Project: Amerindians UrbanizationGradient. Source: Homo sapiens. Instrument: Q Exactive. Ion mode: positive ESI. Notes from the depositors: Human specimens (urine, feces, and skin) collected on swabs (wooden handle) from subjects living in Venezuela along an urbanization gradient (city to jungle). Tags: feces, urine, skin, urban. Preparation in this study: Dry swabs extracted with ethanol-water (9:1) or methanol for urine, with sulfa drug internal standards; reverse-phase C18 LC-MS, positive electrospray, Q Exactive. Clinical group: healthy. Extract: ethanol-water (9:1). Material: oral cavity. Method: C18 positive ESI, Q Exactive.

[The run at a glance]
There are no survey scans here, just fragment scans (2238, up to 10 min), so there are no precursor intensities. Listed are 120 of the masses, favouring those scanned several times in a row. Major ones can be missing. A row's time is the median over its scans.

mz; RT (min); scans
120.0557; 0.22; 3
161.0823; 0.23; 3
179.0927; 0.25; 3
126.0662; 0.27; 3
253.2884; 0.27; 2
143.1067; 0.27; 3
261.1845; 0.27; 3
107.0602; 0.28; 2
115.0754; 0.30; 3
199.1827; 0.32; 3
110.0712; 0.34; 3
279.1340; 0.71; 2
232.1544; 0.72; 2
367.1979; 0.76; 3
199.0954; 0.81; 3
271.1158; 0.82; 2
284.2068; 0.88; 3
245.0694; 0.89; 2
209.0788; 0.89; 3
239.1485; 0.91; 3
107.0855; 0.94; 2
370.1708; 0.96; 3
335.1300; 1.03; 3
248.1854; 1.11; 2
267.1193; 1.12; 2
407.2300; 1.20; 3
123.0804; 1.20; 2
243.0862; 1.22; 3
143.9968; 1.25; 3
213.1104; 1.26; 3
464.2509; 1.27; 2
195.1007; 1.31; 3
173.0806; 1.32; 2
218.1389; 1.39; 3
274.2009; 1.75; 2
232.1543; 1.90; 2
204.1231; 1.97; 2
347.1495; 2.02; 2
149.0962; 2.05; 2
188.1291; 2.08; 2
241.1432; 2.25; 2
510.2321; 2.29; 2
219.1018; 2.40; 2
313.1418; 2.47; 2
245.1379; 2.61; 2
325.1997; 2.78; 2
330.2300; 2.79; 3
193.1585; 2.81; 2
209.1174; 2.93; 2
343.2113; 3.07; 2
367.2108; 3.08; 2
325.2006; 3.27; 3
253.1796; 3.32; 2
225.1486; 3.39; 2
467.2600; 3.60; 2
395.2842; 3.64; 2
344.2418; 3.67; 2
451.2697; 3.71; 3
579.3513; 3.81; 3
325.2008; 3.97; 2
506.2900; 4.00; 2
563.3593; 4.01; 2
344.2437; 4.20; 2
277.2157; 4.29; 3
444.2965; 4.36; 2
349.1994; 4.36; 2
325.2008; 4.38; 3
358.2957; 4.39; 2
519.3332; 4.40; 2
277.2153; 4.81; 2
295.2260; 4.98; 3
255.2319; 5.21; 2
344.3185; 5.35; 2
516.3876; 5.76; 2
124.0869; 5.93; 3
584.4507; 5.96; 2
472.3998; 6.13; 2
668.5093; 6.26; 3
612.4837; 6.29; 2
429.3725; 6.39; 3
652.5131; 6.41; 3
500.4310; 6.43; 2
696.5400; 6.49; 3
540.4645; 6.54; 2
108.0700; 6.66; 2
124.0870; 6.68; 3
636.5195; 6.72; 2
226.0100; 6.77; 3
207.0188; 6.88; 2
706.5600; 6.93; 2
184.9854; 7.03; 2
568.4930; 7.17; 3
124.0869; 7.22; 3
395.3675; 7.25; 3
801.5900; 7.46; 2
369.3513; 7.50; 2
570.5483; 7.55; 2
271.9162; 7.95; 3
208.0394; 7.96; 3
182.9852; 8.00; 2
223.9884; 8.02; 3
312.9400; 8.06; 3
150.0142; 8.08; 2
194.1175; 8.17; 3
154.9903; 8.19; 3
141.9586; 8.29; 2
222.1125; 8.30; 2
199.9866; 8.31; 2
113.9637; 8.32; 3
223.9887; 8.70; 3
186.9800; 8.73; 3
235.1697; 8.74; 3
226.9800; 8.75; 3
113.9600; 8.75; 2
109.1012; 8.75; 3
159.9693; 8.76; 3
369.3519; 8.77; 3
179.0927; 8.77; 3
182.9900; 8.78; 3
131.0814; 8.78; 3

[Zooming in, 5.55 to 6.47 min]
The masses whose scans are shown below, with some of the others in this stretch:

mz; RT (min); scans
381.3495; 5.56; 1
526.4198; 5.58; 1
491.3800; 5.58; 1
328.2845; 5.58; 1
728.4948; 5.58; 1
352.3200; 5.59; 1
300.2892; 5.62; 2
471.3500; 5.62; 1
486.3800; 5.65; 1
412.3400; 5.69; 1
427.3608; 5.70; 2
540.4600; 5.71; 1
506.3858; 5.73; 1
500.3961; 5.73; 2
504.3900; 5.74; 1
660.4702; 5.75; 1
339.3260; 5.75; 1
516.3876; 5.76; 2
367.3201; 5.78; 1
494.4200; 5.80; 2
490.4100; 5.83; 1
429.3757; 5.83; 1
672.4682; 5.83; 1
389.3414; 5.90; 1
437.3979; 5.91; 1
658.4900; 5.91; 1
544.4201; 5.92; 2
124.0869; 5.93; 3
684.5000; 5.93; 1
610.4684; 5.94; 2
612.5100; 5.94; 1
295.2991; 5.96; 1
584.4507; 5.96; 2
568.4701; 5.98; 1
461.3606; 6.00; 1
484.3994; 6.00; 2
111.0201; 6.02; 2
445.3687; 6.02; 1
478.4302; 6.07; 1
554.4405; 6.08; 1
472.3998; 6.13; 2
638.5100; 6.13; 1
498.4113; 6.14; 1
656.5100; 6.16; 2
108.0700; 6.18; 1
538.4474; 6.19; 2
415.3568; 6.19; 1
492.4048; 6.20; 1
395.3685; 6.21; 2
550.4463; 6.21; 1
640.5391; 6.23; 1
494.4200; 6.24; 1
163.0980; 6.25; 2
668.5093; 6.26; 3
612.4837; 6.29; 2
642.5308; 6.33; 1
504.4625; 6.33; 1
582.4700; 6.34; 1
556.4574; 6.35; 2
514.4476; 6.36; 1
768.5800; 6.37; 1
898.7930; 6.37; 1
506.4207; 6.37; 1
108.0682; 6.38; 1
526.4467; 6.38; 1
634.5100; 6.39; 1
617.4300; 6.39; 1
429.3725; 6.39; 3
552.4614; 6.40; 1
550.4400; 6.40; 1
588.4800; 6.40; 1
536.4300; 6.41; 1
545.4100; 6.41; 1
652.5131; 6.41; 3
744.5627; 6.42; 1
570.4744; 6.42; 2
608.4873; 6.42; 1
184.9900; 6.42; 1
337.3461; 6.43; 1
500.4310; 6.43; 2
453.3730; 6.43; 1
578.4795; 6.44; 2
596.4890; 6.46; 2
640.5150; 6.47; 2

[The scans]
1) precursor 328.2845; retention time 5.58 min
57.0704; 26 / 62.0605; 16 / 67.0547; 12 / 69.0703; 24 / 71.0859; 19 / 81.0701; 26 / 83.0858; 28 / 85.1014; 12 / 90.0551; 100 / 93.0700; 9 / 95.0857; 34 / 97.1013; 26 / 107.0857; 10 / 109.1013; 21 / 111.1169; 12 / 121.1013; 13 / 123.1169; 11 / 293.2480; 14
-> Composition C19H38NO3+; not identified further. Likely class: Carboxylic acids and derivatives.
Fragment ions: 57.0704 C4H9+; 62.0605 C2H8NO+; 67.0547 C5H7+; 69.0703 C5H9+; 71.0859 C5H11+; 81.0701 C6H9+; 83.0858 C6H11+; 85.1014 C6H13+; 90.0551 C3H8NO2+; 93.0700 C7H9+; 95.0857 C7H11+; 97.1013 C7H13+; 107.0857 C8H11+; 109.1013 C8H13+; 111.1169 C8H15+; 123.1169 C9H15+; 293.2480 C19H33O2+ (H2O + NH3 lost)

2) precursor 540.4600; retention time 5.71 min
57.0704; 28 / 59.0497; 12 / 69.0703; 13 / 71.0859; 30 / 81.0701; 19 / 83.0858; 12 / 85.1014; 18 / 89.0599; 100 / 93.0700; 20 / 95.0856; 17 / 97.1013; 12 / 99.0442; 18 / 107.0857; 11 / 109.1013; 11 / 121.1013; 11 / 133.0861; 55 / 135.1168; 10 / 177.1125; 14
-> Small ions: 109.1013 C8H13+, 107.0857 C8H11+, 99.0442 C5H7O2+, 97.1013 C7H13+, 95.0856 C7H11+, 93.0700 C7H9+, 89.0599 C4H9O2+, 85.1014 C6H13+, 83.0858 C6H11+, 81.0701 C6H9+, 71.0859 C5H11+, 69.0703 C5H9+, 59.0497 C3H7O+, 57.0704 C4H9+.

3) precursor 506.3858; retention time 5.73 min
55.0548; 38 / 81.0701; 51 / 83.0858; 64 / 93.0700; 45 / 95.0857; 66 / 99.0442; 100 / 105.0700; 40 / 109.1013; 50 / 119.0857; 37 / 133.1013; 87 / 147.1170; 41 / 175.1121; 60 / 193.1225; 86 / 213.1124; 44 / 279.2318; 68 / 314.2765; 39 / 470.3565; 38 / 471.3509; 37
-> Ion formula probably C27H54NO7+.

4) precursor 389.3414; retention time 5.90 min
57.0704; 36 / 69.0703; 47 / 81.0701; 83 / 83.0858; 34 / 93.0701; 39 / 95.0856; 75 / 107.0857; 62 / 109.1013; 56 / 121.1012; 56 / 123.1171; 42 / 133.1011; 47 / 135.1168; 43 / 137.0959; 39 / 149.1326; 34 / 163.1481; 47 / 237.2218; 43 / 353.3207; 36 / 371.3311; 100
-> Composition C26H45O2+; not identified further.
Fragment ions: 57.0704 C4H9+; 69.0703 C5H9+; 81.0701 C6H9+; 83.0858 C6H11+; 93.0701 C7H9+; 95.0856 C7H11+; 107.0857 C8H11+; 109.1013 C8H13+; 123.1171 C9H15+; 137.0959 C9H13O+; 149.1326 C11H17+; 163.1481 C12H19+; 237.2218 C16H29O+ (C10H16O lost); 353.3207 C26H41+ (2 H2O lost); 371.3311 C26H43O+ (H2O lost)

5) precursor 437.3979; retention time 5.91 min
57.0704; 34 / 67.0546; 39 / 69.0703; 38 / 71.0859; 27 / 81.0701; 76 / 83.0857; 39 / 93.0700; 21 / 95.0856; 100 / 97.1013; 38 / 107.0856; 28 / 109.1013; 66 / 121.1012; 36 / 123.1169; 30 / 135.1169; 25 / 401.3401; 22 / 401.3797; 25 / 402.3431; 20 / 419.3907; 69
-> Composition C28H53O3+; not identified further. Likely class: Fatty Acyls.
Fragment ions: 57.0704 C4H9+; 67.0546 C5H7+; 69.0703 C5H9+; 71.0859 C5H11+; 81.0701 C6H9+; 83.0857 C6H11+; 93.0700 C7H9+; 95.0856 C7H11+; 97.1013 C7H13+; 107.0856 C8H11+; 109.1013 C8H13+; 123.1169 C9H15+; 401.3797 C28H49O+ (2 H2O lost); 419.3907 C28H51O2+ (H2O lost)

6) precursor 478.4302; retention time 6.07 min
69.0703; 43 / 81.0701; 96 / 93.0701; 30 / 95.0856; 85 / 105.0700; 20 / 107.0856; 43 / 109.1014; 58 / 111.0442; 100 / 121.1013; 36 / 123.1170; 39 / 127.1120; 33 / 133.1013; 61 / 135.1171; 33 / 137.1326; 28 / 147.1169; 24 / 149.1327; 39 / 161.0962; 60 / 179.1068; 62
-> Small ions: 149.1327 C11H17+, 137.1326 C10H17+, 127.1120 C8H15O+, 123.1170 C9H15+, 111.0442 C6H7O2+, 109.1014 C8H13+, 107.0856 C8H11+, 105.0700 C8H9+, 95.0856 C7H11+, 93.0701 C7H9+, 81.0701 C6H9+, 69.0703 C5H9+.

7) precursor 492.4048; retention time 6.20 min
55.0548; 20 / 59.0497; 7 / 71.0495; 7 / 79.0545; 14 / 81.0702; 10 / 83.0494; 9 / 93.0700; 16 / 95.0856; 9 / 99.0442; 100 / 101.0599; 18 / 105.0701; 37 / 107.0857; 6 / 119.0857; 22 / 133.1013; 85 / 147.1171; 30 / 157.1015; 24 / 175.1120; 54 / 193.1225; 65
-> Ion C30H54NO4+, likely [M+NH4]+ of C30H50O4; structure open.
Fragment ions: 55.0548 C4H7+; 59.0497 C3H7O+; 71.0495 C4H7O+; 79.0545 C6H7+; 81.0702 C6H9+; 83.0494 C5H7O+; 93.0700 C7H9+; 95.0856 C7H11+; 99.0442 C5H7O2+; 101.0599 C5H9O2+; 105.0701 C8H9+; 107.0857 C8H11+; 119.0857 C9H11+; 157.1015 C12H13+; 175.1120 C12H15O+; 193.1225 C12H17O2+

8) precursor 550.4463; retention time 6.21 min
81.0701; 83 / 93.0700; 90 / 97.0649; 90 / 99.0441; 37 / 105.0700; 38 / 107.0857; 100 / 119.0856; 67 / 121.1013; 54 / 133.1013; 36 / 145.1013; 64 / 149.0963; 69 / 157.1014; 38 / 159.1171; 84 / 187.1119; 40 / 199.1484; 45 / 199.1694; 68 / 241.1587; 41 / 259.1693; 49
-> Ion C33H60NO5+, likely [M+NH4]+ of C33H56O5; structure open.
Fragment ions: 81.0701 C6H9+; 93.0700 C7H9+; 97.0649 C6H9O+; 99.0441 C5H7O2+; 105.0700 C8H9+; 107.0857 C8H11+; 119.0856 C9H11+; 145.1013 C11H13+; 149.0963 C10H13O+; 157.1014 C12H13+; 159.1171 C12H15+; 187.1119 C13H15O+; 199.1484 C15H19+; 199.1694 C12H23O2+; 241.1587 C17H21O+; 259.1693 C17H23O2+

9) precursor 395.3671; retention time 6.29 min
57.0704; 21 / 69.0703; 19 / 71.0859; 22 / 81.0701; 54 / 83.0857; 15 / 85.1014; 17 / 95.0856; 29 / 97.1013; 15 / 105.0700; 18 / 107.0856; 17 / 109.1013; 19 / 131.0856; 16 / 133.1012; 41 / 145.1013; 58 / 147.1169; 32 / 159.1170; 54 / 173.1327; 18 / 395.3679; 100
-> Ion C29H47+, likely [M+H-2H2O]+ of C29H50O2; structure open. Likely class: Steroids and steroid derivatives.
Fragment ions: 57.0704 C4H9+; 69.0703 C5H9+; 71.0859 C5H11+; 81.0701 C6H9+; 83.0857 C6H11+; 85.1014 C6H13+; 95.0856 C7H11+; 97.1013 C7H13+; 105.0700 C8H9+; 107.0856 C8H11+; 109.1013 C8H13+; 131.0856 C10H11+; 145.1013 C11H13+; 159.1170 C12H15+; 173.1327 C13H17+; 395.3679 precursor

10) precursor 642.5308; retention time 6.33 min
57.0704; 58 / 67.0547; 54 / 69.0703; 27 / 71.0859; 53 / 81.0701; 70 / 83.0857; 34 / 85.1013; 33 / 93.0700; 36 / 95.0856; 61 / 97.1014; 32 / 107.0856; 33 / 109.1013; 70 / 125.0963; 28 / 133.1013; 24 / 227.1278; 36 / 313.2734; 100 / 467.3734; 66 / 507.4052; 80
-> Ion formula probably C37H72NO7+.
Fragment ions: 57.0704 C4H9+; 67.0547 C5H7+; 69.0703 C5H9+; 71.0859 C5H11+; 81.0701 C6H9+; 83.0857 C6H11+; 85.1013 C6H13+; 93.0700 C7H9+; 95.0856 C7H11+; 97.1014 C7H13+; 107.0856 C8H11+; 109.1013 C8H13+; 227.1278 C12H19O4+; 313.2734 C19H37O3+; 467.3734 C28H51O5+ (C9H21NO2 lost)

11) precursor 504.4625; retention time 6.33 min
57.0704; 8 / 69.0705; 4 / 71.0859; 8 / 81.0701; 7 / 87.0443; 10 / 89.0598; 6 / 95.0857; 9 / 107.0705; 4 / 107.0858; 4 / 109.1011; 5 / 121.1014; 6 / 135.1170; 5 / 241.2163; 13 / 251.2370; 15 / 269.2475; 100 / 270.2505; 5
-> Ranked ion formulas (unconfirmed): C29H62NO5+ 0.82. If right, neutral C29H58O5, [M+NH4]+. If C29H62NO5+: fragment formulas: 269.2475 C17H33O2+, 251.2370 C17H31O+, 241.2163 C15H29O2+, 109.1011 C8H13+, 107.0858 C8H11+, 107.0705 C4H11O3+, 95.0857 C7H11+, 87.0443 C4H7O2+, 81.0701 C6H9+, 71.0859 C5H11+, 69.0705 C5H9+, 57.0704 C4H9+.

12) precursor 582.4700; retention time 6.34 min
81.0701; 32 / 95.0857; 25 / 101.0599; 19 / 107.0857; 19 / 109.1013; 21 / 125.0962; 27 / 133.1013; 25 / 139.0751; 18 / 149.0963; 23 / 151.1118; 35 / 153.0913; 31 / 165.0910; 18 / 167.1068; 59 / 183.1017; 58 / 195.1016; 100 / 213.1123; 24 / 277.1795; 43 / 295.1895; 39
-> Small ions: 149.0963 C10H13O+, 109.1013 C8H13+, 107.0857 C8H11+, 101.0599 C5H9O2+, 95.0857 C7H11+, 81.0701 C6H9+. Ranked ion formulas (unconfirmed): C34H64NO6+ 0.36.

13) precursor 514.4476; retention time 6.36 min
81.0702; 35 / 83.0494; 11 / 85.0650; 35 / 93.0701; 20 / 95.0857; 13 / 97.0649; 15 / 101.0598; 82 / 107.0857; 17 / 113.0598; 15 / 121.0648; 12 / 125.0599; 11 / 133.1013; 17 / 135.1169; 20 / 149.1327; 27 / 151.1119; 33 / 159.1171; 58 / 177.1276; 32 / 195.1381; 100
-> Ranked ion formulas (unconfirmed): C30H60NO5+ 0.87. If C30H60NO5+: peaks explained: 195.1381 C12H19O2+, 177.1276 C12H17O+, 159.1171 C12H15+, 151.1119 C10H15O+, 149.1327 C11H17+, 125.0599 C7H9O2+, 121.0648 C8H9O+, 113.0598 C6H9O2+, 107.0857 C8H11+, 101.0598 C5H9O2+, 97.0649 C6H9O+, 95.0857 C7H11+, 93.0701 C7H9+, 85.0650 C5H9O+, 83.0494 C5H7O+, 81.0702 C6H9+.

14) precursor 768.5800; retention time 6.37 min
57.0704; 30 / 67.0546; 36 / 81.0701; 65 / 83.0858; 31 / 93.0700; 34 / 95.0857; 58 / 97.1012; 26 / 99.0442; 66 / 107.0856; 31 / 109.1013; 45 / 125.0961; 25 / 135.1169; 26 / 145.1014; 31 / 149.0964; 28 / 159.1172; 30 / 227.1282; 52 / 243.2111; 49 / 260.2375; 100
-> Small ions: 159.1172 C12H15+, 149.0964 C10H13O+, 145.1014 C11H13+, 109.1013 C8H13+, 107.0856 C8H11+, 99.0442 C5H7O2+, 97.1012 C7H13+, 95.0857 C7H11+, 93.0700 C7H9+, 83.0858 C6H11+, 81.0701 C6H9+, 67.0546 C5H7+, 57.0704 C4H9+.

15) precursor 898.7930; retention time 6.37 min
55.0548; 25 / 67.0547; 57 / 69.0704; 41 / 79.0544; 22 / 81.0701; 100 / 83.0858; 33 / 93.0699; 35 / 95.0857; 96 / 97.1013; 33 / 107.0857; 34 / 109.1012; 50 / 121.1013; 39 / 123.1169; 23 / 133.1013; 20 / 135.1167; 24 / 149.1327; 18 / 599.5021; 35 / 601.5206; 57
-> Small ions: 149.1327 C11H17+, 123.1169 C9H15+, 109.1012 C8H13+, 107.0857 C8H11+, 97.1013 C7H13+, 95.0857 C7H11+, 93.0699 C7H9+, 83.0858 C6H11+, 81.0701 C6H9+, 79.0544 C6H7+, 69.0704 C5H9+, 67.0547 C5H7+, 55.0548 C4H7+.

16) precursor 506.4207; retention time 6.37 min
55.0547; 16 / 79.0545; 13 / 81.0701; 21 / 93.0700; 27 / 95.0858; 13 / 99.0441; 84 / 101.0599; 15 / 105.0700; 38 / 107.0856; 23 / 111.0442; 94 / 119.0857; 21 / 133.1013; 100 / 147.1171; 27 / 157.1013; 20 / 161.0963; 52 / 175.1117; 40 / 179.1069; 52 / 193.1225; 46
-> Ion formula probably C31H56NO4+.
Fragment ions: 55.0547 C4H7+; 79.0545 C6H7+; 81.0701 C6H9+; 93.0700 C7H9+; 95.0858 C7H11+; 99.0441 C5H7O2+; 101.0599 C5H9O2+; 105.0700 C8H9+; 107.0856 C8H11+; 111.0442 C6H7O2+; 119.0857 C9H11+; 157.1013 C12H13+; 161.0963 C11H13O+; 175.1117 C12H15O+; 179.1069 C11H15O2+; 193.1225 C12H17O2+

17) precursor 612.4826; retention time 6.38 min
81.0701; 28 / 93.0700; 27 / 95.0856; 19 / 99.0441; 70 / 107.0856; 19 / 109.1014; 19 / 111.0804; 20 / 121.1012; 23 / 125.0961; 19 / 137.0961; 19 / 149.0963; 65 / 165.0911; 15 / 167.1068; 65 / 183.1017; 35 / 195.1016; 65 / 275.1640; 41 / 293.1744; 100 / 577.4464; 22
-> Ion formula probably C35H66NO7+.
Fragment ions: 81.0701 C6H9+; 93.0700 C7H9+; 95.0856 C7H11+; 99.0441 C5H7O2+; 107.0856 C8H11+; 109.1014 C8H13+; 111.0804 C7H11O+; 137.0961 C9H13O+; 149.0963 C10H13O+; 165.0911 C10H13O2+; 167.1068 C10H15O2+; 183.1017 C10H15O3+; 195.1016 C11H15O3+; 275.1640 C17H23O3+; 293.1744 C17H25O4+; 577.4464 C35H61O6+ (H2O + NH3 lost)

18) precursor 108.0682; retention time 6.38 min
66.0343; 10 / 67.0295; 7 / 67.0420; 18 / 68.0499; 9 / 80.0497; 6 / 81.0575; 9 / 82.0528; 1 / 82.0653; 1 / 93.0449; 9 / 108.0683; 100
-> Neutral losses: HCN to 81.0575. Small ions: 93.0449 C5H5N2+, 80.0497 C5H6N+, 68.0499 C4H6N+, 67.0295 C3H3N2+, 66.0343 C4H4N+.

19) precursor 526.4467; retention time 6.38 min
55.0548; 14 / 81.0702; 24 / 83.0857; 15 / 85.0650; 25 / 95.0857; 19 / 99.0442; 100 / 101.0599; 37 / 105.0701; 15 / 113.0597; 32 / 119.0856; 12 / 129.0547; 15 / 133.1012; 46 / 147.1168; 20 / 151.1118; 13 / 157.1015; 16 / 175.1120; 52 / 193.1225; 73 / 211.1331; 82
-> Ranked ion formulas (unconfirmed): C31H60NO5+ 0.90. If C31H60NO5+: fragment formulas: 211.1331 C12H19O3+, 193.1225 C12H17O2+, 175.1120 C12H15O+, 157.1015 C12H13+, 151.1118 C10H15O+, 129.0547 C6H9O3+, 119.0856 C9H11+, 113.0597 C6H9O2+, 105.0701 C8H9+, 101.0599 C5H9O2+, 99.0442 C5H7O2+, 95.0857 C7H11+, 85.0650 C5H9O+, 83.0857 C6H11+, 81.0702 C6H9+, 55.0548 C4H7+.

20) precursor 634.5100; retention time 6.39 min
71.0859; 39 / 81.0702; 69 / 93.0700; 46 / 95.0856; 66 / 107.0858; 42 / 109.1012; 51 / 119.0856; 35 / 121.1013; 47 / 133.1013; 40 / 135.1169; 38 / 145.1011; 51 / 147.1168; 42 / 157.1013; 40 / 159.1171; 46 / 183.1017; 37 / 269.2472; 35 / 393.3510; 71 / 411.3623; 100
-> Small ions: 159.1171 C12H15+, 157.1013 C12H13+, 145.1011 C11H13+, 119.0856 C9H11+, 109.1012 C8H13+, 107.0858 C8H11+, 95.0856 C7H11+, 93.0700 C7H9+, 81.0702 C6H9+, 71.0859 C5H11+.

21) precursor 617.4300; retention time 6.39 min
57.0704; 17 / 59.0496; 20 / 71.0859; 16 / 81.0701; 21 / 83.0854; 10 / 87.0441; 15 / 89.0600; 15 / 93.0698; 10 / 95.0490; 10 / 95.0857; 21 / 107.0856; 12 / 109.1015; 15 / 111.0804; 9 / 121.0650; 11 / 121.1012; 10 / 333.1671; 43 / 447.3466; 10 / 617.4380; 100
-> Small ions: 121.0650 C8H9O+, 109.1015 C8H13+, 107.0856 C8H11+, 95.0857 C7H11+, 93.0698 C7H9+, 89.0600 C4H9O2+, 87.0441 C4H7O2+, 83.0854 C6H11+, 81.0701 C6H9+, 71.0859 C5H11+, 59.0496 C3H7O+, 57.0704 C4H9+.

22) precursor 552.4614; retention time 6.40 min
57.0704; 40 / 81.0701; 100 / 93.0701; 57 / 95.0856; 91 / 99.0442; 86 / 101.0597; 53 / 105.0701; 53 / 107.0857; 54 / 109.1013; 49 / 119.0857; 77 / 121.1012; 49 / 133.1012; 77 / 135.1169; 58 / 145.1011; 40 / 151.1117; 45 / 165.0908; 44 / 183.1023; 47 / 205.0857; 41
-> Ranked ion formulas (unconfirmed): C33H62NO5+ 0.88. If right, neutral C33H58O5, [M+NH4]+. If C33H62NO5+: assigned product ions: 205.0857 C12H13O3+, 183.1023 C10H15O3+, 165.0908 C10H13O2+, 151.1117 C10H15O+, 145.1011 C11H13+, 119.0857 C9H11+, 109.1013 C8H13+, 107.0857 C8H11+, 105.0701 C8H9+, 101.0597 C5H9O2+, 99.0442 C5H7O2+, 95.0856 C7H11+, 93.0701 C7H9+, 81.0701 C6H9+, 57.0704 C4H9+.

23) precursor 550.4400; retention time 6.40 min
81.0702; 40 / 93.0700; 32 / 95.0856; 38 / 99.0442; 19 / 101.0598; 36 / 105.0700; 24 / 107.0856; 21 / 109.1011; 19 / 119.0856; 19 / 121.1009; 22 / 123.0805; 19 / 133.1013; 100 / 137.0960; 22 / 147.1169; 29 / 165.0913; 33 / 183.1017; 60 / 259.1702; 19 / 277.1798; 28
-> Small ions: 119.0856 C9H11+, 109.1011 C8H13+, 107.0856 C8H11+, 105.0700 C8H9+, 101.0598 C5H9O2+, 99.0442 C5H7O2+, 95.0856 C7H11+, 93.0700 C7H9+, 81.0702 C6H9+.

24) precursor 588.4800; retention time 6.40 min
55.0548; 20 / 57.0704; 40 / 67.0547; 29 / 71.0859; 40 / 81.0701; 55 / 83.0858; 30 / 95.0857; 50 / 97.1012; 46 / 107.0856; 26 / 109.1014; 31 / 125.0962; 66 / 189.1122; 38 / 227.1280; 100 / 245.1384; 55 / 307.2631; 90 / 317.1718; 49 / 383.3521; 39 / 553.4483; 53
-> Small ions: 109.1014 C8H13+, 107.0856 C8H11+, 97.1012 C7H13+, 95.0857 C7H11+, 83.0858 C6H11+, 81.0701 C6H9+, 71.0859 C5H11+, 67.0547 C5H7+, 57.0704 C4H9+, 55.0548 C4H7+.

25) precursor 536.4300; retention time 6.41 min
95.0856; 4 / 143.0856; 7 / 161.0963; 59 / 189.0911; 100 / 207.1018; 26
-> Ion formula probably C32H58NO5+. This ion alone may not settle the call.
Fragment ions: 95.0856 C7H11+; 143.0856 C11H11+; 161.0963 C11H13O+; 189.0911 C12H13O2+; 207.1018 C12H15O3+

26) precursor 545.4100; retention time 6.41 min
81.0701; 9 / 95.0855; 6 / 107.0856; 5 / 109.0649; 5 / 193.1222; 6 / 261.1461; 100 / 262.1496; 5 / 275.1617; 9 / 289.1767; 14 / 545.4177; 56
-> Small ions: 95.0855 C7H11+, 81.0701 C6H9+.

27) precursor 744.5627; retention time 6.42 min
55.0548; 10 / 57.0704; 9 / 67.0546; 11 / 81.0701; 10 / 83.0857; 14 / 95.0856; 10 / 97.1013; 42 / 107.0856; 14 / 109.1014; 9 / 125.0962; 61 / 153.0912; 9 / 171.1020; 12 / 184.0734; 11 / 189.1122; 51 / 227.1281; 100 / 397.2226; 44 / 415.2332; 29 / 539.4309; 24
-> Ion formula probably C41H78NO10+.
Fragment ions: 55.0548 C4H7+; 57.0704 C4H9+; 67.0546 C5H7+; 81.0701 C6H9+; 83.0857 C6H11+; 95.0856 C7H11+; 97.1013 C7H13+; 107.0856 C8H11+; 109.1014 C8H13+; 153.0912 C9H13O2+; 171.1020 C9H15O3+; 189.1122 C9H17O4+; 227.1281 C12H19O4+; 397.2226 C21H33O7+; 415.2332 C21H35O8+; 539.4309 C32H59O6+

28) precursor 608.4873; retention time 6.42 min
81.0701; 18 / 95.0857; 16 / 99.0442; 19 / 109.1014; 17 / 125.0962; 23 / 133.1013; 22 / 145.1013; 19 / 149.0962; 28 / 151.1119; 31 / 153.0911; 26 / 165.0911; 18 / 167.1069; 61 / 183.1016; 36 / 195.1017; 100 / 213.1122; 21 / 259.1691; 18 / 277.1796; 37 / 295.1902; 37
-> Ranked ion formulas (unconfirmed): C36H66NO6+ 0.80. If right, neutral C36H62O6, [M+NH4]+. If C36H66NO6+: assigned product ions: 295.1902 C17H27O4+, 277.1796 C17H25O3+, 259.1691 C17H23O2+, 213.1122 C11H17O4+, 195.1017 C11H15O3+, 183.1016 C10H15O3+, 167.1069 C10H15O2+, 165.0911 C10H13O2+, 153.0911 C9H13O2+, 151.1119 C10H15O+, 149.0962 C10H13O+, 145.1013 C11H13+, 109.1014 C8H13+, 99.0442 C5H7O2+, 95.0857 C7H11+, 81.0701 C6H9+.

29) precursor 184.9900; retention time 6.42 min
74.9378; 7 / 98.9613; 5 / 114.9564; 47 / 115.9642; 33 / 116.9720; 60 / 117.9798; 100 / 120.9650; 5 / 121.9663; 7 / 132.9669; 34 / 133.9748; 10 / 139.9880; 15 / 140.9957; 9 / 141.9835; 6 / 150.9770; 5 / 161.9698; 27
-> Reads as inorganic or metal-containing ion.

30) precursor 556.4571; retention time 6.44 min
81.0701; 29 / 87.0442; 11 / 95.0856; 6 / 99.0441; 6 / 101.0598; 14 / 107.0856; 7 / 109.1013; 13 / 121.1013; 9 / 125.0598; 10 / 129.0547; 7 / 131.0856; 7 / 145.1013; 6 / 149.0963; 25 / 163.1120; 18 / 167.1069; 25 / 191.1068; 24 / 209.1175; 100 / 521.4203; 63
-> Ion C32H62NO6+, likely [M+NH4]+ of C32H58O6; structure open.
Fragment ions: 81.0701 C6H9+; 87.0442 C4H7O2+; 95.0856 C7H11+; 99.0441 C5H7O2+; 101.0598 C5H9O2+; 107.0856 C8H11+; 109.1013 C8H13+; 125.0598 C7H9O2+; 129.0547 C6H9O3+; 131.0856 C10H11+; 145.1013 C11H13+; 149.0963 C10H13O+; 163.1120 C11H15O+; 167.1069 C10H15O2+; 191.1068 C12H15O2+; 209.1175 C12H17O3+; 521.4203 C32H57O5+ (H2O + NH3 lost)

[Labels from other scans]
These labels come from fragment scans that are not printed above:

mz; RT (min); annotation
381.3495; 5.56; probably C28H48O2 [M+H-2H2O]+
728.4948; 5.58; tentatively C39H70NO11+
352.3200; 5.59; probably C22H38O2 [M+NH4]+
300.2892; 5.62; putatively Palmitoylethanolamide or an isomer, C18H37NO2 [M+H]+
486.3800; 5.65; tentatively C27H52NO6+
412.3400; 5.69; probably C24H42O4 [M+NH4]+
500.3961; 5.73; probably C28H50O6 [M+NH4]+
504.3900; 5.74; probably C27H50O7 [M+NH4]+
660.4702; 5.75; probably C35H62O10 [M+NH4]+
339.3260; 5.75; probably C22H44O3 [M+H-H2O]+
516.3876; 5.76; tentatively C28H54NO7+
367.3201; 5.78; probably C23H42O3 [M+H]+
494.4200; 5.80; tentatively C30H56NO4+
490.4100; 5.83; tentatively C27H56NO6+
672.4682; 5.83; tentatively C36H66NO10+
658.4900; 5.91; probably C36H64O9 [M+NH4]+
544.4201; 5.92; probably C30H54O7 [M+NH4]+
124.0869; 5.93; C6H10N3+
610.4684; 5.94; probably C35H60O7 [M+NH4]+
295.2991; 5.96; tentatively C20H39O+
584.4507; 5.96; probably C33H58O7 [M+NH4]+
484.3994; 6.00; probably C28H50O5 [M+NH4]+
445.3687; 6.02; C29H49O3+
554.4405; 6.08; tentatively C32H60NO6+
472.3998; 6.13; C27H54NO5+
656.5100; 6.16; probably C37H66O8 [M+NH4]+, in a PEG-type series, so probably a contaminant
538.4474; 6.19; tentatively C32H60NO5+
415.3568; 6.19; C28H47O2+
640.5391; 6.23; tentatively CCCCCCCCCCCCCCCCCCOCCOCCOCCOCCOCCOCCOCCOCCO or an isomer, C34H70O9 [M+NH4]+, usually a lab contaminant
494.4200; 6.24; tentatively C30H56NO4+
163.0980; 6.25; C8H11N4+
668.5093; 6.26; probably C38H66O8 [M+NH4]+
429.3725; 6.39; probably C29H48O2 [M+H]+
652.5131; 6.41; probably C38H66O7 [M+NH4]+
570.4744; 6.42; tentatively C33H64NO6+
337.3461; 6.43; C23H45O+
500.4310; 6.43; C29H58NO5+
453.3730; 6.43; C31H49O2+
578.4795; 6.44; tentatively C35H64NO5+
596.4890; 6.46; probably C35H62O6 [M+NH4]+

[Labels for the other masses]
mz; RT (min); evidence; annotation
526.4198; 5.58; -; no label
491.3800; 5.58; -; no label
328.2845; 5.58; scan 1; C19H38NO3+
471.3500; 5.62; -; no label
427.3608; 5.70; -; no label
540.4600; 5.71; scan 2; no label
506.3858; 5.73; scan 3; perhaps an isotope peak of C27H54NO7+
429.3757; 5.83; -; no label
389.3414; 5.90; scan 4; C26H45O2+
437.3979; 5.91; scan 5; C28H53O3+
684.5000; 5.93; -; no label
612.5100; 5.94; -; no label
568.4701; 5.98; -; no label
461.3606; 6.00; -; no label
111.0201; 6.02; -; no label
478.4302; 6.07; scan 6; no label
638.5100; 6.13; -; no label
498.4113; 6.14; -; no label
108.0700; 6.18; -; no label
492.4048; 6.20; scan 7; probably C30H50O4 [M+NH4]+
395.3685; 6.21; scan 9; probably C29H50O2 [M+H-2H2O]+
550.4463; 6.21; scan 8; probably C33H56O5 [M+NH4]+
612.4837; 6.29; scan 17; tentatively C35H66NO7+, in a PEG-type series, so probably a contaminant
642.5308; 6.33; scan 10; tentatively C37H72NO7+
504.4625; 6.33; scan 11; no label
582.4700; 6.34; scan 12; no label
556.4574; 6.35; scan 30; probably C32H58O6 [M+NH4]+
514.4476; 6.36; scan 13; no label
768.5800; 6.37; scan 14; no label
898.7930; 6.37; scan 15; no label
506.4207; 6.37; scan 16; tentatively C31H56NO4+
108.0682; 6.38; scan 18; no label
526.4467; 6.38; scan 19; no label
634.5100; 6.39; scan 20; no label
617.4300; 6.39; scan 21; no label
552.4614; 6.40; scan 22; no label
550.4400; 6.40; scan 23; no label
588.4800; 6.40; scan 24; no label
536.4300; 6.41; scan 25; tentatively C32H58NO5+
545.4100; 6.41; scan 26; no label
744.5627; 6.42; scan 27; tentatively C41H78NO10+
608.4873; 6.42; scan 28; no label
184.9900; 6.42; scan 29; probably an inorganic or metal-containing ion
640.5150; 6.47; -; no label